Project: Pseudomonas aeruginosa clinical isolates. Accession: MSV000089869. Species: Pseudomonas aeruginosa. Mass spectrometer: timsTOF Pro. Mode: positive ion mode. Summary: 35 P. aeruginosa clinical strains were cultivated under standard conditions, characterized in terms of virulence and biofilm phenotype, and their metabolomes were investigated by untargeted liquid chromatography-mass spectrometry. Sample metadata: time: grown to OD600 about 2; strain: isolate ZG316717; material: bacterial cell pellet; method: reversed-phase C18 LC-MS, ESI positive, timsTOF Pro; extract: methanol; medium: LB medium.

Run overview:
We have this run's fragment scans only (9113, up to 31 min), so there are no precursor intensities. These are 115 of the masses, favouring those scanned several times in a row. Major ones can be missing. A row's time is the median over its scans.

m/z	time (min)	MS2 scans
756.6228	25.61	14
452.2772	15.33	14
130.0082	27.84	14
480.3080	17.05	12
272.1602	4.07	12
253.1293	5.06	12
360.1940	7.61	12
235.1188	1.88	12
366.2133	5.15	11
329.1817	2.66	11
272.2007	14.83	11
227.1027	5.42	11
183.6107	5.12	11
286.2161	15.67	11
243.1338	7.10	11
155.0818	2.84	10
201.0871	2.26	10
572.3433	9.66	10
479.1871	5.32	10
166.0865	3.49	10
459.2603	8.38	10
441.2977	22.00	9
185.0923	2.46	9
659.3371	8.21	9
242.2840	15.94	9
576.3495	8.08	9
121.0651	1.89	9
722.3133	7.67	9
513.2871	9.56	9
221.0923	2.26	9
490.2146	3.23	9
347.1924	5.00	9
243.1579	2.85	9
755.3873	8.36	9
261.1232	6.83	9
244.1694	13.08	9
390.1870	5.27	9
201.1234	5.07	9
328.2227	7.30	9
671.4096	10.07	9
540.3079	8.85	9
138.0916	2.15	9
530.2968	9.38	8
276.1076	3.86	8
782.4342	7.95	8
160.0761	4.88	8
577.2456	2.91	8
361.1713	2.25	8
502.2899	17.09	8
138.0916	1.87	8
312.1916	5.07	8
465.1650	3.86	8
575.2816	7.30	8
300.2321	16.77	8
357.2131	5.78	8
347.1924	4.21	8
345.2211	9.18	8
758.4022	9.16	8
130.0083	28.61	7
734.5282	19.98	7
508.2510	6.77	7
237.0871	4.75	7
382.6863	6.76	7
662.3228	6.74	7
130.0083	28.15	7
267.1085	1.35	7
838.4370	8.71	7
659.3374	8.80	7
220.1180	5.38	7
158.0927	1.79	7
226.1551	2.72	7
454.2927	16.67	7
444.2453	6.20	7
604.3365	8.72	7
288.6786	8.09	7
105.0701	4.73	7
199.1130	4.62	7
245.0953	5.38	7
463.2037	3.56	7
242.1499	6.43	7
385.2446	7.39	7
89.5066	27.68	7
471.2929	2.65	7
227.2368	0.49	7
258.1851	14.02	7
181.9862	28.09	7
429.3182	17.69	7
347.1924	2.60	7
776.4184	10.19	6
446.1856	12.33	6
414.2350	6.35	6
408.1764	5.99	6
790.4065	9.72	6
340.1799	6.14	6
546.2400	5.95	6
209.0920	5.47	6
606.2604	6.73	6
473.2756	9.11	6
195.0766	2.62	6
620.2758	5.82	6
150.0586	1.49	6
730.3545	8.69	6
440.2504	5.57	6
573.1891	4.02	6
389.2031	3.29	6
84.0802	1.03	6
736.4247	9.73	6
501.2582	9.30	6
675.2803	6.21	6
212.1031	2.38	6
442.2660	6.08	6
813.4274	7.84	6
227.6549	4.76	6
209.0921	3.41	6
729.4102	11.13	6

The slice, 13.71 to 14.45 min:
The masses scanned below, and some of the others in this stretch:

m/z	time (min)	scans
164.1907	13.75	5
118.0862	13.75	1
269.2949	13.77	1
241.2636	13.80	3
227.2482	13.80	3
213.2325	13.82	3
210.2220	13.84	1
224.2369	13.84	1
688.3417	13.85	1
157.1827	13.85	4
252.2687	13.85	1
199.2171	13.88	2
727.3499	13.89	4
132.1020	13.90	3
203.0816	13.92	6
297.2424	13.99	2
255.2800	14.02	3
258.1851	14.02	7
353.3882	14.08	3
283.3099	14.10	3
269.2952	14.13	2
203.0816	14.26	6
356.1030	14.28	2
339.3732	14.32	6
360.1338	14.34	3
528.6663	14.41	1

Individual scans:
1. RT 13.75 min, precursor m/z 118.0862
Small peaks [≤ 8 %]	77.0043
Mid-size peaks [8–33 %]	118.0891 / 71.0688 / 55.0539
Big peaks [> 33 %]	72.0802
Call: The ion is C5H12NO2+. Class: Carboxylic acids and derivatives.
Peak formulas, by exact mass:
72.0802 C4H10N+
55.0539 C4H7+

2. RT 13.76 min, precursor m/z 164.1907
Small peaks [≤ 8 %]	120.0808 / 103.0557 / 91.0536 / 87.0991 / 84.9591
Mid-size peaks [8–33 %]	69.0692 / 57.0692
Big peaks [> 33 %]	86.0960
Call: Not annotated.

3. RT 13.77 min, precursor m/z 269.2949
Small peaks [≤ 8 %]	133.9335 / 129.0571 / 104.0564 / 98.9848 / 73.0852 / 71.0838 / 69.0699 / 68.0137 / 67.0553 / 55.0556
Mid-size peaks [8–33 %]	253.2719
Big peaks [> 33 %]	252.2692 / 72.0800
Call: Likely formula C17H36N2 ([M+H]+, ion C17H37N2+). Class: Organonitrogen compounds.
Peak formulas, by exact mass:
252.2692 C17H34N+
72.0800 C4H10N+
69.0699 C5H9+

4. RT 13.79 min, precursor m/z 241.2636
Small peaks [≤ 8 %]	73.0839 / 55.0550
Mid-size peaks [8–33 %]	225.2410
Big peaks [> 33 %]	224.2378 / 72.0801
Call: Likely formula C15H32N2 ([M+H]+, ion C15H33N2+). Class: Organonitrogen compounds.
Peak formulas, by exact mass:
224.2378 C15H30N+
72.0801 C4H10N+
Candidates for C15H32N2 [M+H]+, with the chance of each:
C=CCCCCCCCCCNCCCCN (in silico) 17%
none of these 83%

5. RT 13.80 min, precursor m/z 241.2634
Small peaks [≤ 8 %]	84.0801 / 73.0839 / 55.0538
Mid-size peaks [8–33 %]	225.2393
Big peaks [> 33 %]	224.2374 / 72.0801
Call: Likely formula C15H32N2 ([M+H]+, ion C15H33N2+). Class: Organonitrogen compounds.
Peak formulas, by exact mass:
224.2374 C15H30N+
72.0801 C4H10N+
55.0538 C4H7+
Candidates for C15H32N2 [M+H]+, with the chance of each:
C=CCCCCCCCCCNCCCCN (in silico) 17%
none of these 83%

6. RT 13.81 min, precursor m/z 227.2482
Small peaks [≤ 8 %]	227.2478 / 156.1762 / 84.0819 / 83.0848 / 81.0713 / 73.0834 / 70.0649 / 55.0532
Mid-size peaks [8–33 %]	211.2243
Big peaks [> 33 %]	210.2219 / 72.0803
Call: Tentatively CCCCCC=CCCCNCCCCN or a related isomer (C14H30N2, [M+H]+). Class: Organonitrogen compounds.
Peak formulas, by exact mass:
227.2478 C14H31N2+ precursor
210.2219 C14H28N+
72.0803 C4H10N+

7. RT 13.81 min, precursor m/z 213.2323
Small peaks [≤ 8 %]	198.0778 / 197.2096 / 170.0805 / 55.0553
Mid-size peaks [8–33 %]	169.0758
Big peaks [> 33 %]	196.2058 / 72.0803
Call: Tentatively CC(C)=CCCC(C)CNCCCCN (C13H28N2, [M+H]+). Class: Organonitrogen compounds.
Peak formulas, by exact mass:
196.2058 C13H26N+
72.0803 C4H10N+
Candidates for C13H28N2 [M+H]+, with the chance of each:
CC(C)=CCCC(C)CNCCCCN 68%
none of these 32%

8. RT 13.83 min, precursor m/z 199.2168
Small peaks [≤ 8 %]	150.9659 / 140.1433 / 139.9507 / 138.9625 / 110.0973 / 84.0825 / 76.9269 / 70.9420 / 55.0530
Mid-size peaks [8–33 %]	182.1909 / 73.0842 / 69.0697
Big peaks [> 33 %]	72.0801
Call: Likely formula C12H26N2 ([M+H]+, ion C12H27N2+).
Peak formulas, by exact mass:
182.1909 C12H24N+
72.0801 C4H10N+
69.0697 C5H9+

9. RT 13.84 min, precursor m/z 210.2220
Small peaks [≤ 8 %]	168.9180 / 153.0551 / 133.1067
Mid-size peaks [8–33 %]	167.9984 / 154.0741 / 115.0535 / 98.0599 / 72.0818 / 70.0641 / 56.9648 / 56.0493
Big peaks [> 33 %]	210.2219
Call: Comes out with scan 6, and the two masses fit one molecule, C14H30N2, as [M+H]+ there and [M+H-NH3]+ here. That would make the ion C14H28N+.

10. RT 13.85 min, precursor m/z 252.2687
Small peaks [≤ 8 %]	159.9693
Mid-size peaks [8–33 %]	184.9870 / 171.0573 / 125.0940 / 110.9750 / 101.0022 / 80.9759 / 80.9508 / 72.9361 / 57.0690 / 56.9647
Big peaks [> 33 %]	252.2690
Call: Appears at about the same time as scan 3, and together they fit one molecule, C17H36N2, as [M+H]+ there and [M+H-NH3]+ here. That would make the ion C17H34N+.

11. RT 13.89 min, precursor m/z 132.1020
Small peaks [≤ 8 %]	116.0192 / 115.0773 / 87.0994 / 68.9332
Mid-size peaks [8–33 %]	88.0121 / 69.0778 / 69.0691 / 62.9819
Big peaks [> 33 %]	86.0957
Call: Likely formula C6H13NO2 ([M+H]+, ion C6H14NO2+). Class: Carboxylic acids and derivatives.
Peak formulas, by exact mass:
86.0957 C5H12N+
69.0691 C5H9+
Candidates for C6H13NO2 [M+H]+, with the chance of each:
Leucine, CC(C)CC(N)C(=O)O 32%
Isoleucine, CCC(C)C(N)C(=O)O 4%
none of these 64%

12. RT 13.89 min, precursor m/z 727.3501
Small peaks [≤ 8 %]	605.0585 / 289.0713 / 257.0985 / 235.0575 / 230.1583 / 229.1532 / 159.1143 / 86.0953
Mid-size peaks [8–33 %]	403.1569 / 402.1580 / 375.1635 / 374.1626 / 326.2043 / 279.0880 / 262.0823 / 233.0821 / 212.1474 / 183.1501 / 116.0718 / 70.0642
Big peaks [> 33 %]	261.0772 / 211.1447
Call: Level 4: C39H44F2N8O4 | [M+H]+.
Peak formulas, by exact mass:
289.0713 C16H9N4O2+
183.1501 C10H19N2O+
70.0642 C4H8N+

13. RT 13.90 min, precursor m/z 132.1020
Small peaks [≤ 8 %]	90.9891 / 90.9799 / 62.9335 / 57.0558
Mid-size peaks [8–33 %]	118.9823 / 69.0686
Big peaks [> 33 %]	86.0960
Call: Likely formula C6H13NO2 ([M+H]+, ion C6H14NO2+). Class: Carboxylic acids and derivatives.
Peak formulas, by exact mass:
86.0960 C5H12N+
Candidates for C6H13NO2 [M+H]+, with the chance of each:
Leucine, CC(C)CC(N)C(=O)O 32%
Isoleucine, CCC(C)C(N)C(=O)O 4%
none of these 64%

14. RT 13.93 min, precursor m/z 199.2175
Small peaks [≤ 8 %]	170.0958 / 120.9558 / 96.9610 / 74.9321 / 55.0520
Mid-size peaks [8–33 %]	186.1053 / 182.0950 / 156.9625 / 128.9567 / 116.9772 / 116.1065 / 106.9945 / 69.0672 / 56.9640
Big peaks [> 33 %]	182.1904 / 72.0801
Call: Likely formula C12H26N2 ([M+H]+, ion C12H27N2+).
Peak formulas, by exact mass:
182.1904 C12H24N+
72.0801 C4H10N+
Candidates for C12H26N2 [M+H]+, with the chance of each:
CCCCCC=CCNCCCCN 16%
none of these 84%

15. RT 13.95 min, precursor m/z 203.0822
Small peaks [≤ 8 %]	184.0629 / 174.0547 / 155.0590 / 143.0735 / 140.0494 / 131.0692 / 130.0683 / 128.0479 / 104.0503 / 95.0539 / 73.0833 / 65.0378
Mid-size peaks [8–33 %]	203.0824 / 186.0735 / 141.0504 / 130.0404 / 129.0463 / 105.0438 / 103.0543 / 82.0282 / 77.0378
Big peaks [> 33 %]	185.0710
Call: C11H10N2O2, [M+H]+: Vasicinone or an isomer (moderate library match). O=c1c2ccccc2nc2n1CCC2O. Class: Diazanaphthalenes.
Peak formulas, by exact mass:
203.0824 C11H11N2O2+ precursor
185.0710 C11H9N2O+
140.0494 C10H6N+
104.0503 C7H6N+
103.0543 C8H7+
82.0282 C4H4NO+
77.0378 C6H5+

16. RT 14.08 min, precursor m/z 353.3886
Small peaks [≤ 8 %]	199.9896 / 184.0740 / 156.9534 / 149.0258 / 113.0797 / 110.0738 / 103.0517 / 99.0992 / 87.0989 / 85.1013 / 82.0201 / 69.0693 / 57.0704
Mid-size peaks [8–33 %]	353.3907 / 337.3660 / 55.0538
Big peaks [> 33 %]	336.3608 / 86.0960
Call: Tentatively N'-[(Z)-octadec-9-enyl]pentane-1,5-diamine, CCCCCCCCC=CCCCCCCCCNCCCCCN or a related isomer (C23H48N2, [M+H]+). Class: Organonitrogen compounds.
Peak formulas, by exact mass:
353.3907 C23H49N2+ precursor
86.0960 C5H12N+
69.0693 C5H9+
55.0538 C4H7+

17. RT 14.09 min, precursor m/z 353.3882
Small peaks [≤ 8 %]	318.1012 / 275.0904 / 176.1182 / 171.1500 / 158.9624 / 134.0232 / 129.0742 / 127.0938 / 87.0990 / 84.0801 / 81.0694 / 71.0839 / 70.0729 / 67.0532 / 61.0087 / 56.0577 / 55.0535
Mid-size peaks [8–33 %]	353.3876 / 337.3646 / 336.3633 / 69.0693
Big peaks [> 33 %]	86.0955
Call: Neutral losses: NH3 to 336.3633. Fragments with one fitting formula: 69.0693 C5H9+.

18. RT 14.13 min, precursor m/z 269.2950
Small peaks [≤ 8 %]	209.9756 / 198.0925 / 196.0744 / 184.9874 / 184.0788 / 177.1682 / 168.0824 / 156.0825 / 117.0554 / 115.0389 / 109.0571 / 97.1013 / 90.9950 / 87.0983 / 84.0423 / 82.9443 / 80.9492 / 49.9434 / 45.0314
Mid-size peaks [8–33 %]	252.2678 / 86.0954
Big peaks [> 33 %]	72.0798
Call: Neutral losses: NH3 to 252.2678.

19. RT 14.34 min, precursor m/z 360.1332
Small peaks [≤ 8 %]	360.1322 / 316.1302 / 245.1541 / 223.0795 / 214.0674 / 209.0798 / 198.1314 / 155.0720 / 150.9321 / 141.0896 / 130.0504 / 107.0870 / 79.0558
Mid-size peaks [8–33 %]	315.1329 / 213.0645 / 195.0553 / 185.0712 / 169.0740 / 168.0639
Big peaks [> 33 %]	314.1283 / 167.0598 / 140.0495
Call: Tentatively O=C(NC(Cc1ccccc1)C(=O)O)c1nccc2c1[nH]c1ccccc12 (C21H17N3O3, [M+H]+). Class: Carboxylic acids and derivatives.
Peak formulas, by exact mass:
360.1322 C21H18N3O3+ precursor
314.1283 C20H16N3O+
195.0553 C12H7N2O+
185.0712 C11H9N2O+
169.0740 C8H11NO3+•
167.0598 C11H7N2+
140.0495 C10H6N+
130.0504 C5H8NO3+
Candidates for C21H17N3O3 [M+H]+, with the chance of each:
O=C(NC(Cc1ccccc1)C(=O)O)c1nccc2c1[nH]c1ccccc12 63%
O=C(NC(Cc1ccccc1)C(=O)O)c1cc2c(cn1)[nH]c1ccccc12 6%
none of these 31%

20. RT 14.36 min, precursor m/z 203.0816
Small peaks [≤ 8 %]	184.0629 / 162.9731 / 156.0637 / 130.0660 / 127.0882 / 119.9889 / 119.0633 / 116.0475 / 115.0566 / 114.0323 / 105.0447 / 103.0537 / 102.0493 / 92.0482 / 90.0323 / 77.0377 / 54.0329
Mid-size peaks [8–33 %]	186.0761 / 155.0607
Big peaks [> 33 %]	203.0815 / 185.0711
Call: Likely Vasicinone, O=c1c2ccccc2nc2n1CCC2O (C11H10N2O2, [M+H]+). Class: Diazanaphthalenes. A better scan would help confirm this.
Peak formulas, by exact mass:
203.0815 C11H11N2O2+ precursor
185.0711 C11H9N2O+
155.0607 C10H7N2+
130.0660 C9H8N+
105.0447 C6H5N2+
77.0377 C6H5+ phenyl
54.0329 C3H4N+
Candidates for C11H10N2O2 [M+H]+, with the chance of each:
Vasicinone, O=c1c2ccccc2nc2n1CCC2O 81%
none of these 19%

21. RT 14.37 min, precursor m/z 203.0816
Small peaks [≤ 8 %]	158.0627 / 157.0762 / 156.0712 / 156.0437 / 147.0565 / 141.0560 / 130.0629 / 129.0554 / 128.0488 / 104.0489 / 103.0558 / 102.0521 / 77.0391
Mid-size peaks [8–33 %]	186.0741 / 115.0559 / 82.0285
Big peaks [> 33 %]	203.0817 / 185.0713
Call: Likely Vasicinone, O=c1c2ccccc2nc2n1CCC2O (C11H10N2O2, [M+H]+). Class: Diazanaphthalenes. A better scan would help confirm this.
Peak formulas, by exact mass:
203.0817 C11H11N2O2+ precursor
185.0713 C11H9N2O+
157.0762 C10H9N2+
104.0489 C7H6N+
82.0285 C4H4NO+
Candidates for C11H10N2O2 [M+H]+, with the chance of each:
Vasicinone, O=c1c2ccccc2nc2n1CCC2O 82%
none of these 18%

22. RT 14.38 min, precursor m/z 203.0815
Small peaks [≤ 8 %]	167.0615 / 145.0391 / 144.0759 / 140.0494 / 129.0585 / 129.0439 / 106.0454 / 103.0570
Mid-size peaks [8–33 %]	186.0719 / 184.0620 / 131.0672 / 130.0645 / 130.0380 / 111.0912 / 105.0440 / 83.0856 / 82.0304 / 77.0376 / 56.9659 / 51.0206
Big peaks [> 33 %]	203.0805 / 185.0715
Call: Likely Vasicinone, O=c1c2ccccc2nc2n1CCC2O (C11H10N2O2, [M+H]+). Class: Diazanaphthalenes. A better scan would help confirm this.
Peak formulas, by exact mass:
203.0805 C11H11N2O2+ precursor
185.0715 C11H9N2O+
145.0391 C8H5N2O+
140.0494 C10H6N+
130.0645 C9H8N+
129.0439 C8H5N2+
105.0440 C6H5N2+
Candidates for C11H10N2O2 [M+H]+, with the chance of each:
Vasicinone, O=c1c2ccccc2nc2n1CCC2O 81%
none of these 19%

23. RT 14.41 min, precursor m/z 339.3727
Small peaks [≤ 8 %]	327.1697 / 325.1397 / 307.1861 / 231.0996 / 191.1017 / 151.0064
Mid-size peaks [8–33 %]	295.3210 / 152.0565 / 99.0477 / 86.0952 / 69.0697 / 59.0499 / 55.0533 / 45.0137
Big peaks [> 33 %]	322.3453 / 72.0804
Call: [M+H]+ of C22H46N2; probably N'-[(Z)-octadec-9-enyl]butane-1,4-diamine, CCCCCCCCC=CCCCCCCCCNCCCCN or a near isomer. Class: Organonitrogen compounds. A better scan would help confirm this.
Peak formulas, by exact mass:
322.3453 C22H44N+
72.0804 C4H10N+
69.0697 C5H9+
55.0533 C4H7+

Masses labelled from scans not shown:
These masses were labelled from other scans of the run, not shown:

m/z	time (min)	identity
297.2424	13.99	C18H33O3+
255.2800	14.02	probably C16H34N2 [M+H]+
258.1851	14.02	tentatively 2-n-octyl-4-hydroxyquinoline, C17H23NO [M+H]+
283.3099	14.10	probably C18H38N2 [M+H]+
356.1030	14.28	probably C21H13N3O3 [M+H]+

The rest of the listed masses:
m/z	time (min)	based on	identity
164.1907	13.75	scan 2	no label
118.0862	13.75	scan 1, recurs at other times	C5H12NO2+ (perhaps background, or a peak's tail)
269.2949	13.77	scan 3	probably C17H36N2 [M+H]+
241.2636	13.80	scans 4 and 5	probably C15H32N2 [M+H]+
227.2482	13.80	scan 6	tentatively CCCCCC=CCCCNCCCCN or an isomer, C14H30N2 [M+H]+
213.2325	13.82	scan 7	tentatively CC(C)=CCCC(C)CNCCCCN, C13H28N2 [M+H]+
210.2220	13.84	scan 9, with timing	probably [M+H-NH3]+ of the molecule that gives 227.2482 (tentatively CCCCCC=CCCCNCCCCN or an isomer)
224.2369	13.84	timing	probably [M+H-NH3]+ of the molecule that gives 241.2636 (C15H32N2)
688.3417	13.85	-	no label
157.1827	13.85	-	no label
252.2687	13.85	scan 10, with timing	probably [M+H-NH3]+ of the molecule that gives 269.2949 (C17H36N2)
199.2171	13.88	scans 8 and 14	probably C12H26N2 [M+H]+
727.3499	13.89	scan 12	probably C39H44F2N8O4 [M+H]+
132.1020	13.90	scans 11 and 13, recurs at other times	probably C6H13NO2 [M+H]+ (perhaps background, or a peak's tail)
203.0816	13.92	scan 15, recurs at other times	tentatively Vasicinone or an isomer, C11H10N2O2 [M+H]+ (perhaps background, or a peak's tail)
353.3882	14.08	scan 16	tentatively N'-[(Z)-octadec-9-enyl]pentane-1,5-diamine or an isomer, C23H48N2 [M+H]+
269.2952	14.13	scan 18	no label
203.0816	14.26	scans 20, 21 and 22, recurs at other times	likely Vasicinone, C11H10N2O2 [M+H]+ (perhaps background, or a peak's tail)
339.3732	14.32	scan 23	likely N'-[(Z)-octadec-9-enyl]butane-1,4-diamine or an isomer, C22H46N2 [M+H]+
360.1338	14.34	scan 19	tentatively O=C(NC(Cc1ccccc1)C(=O)O)c1nccc2c1[nH]c1ccccc12, C21H17N3O3 [M+H]+
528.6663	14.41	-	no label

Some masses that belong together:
- At 13.77 min, 2 masses probably come from one molecule, C17H36N2: 269.2949 [M+H]+ and 252.2687 [M+H-NH3]+.
- At 13.80 min, 2 masses probably come from one molecule, C15H32N2: 241.2636 [M+H]+ and 224.2369 [M+H-NH3]+.
- At 13.80 min, 2 masses probably come from one molecule, tentatively CCCCCC=CCCCNCCCCN or an isomer (C14H30N2): 227.2482 [M+H]+ and 210.2220 [M+H-NH3]+.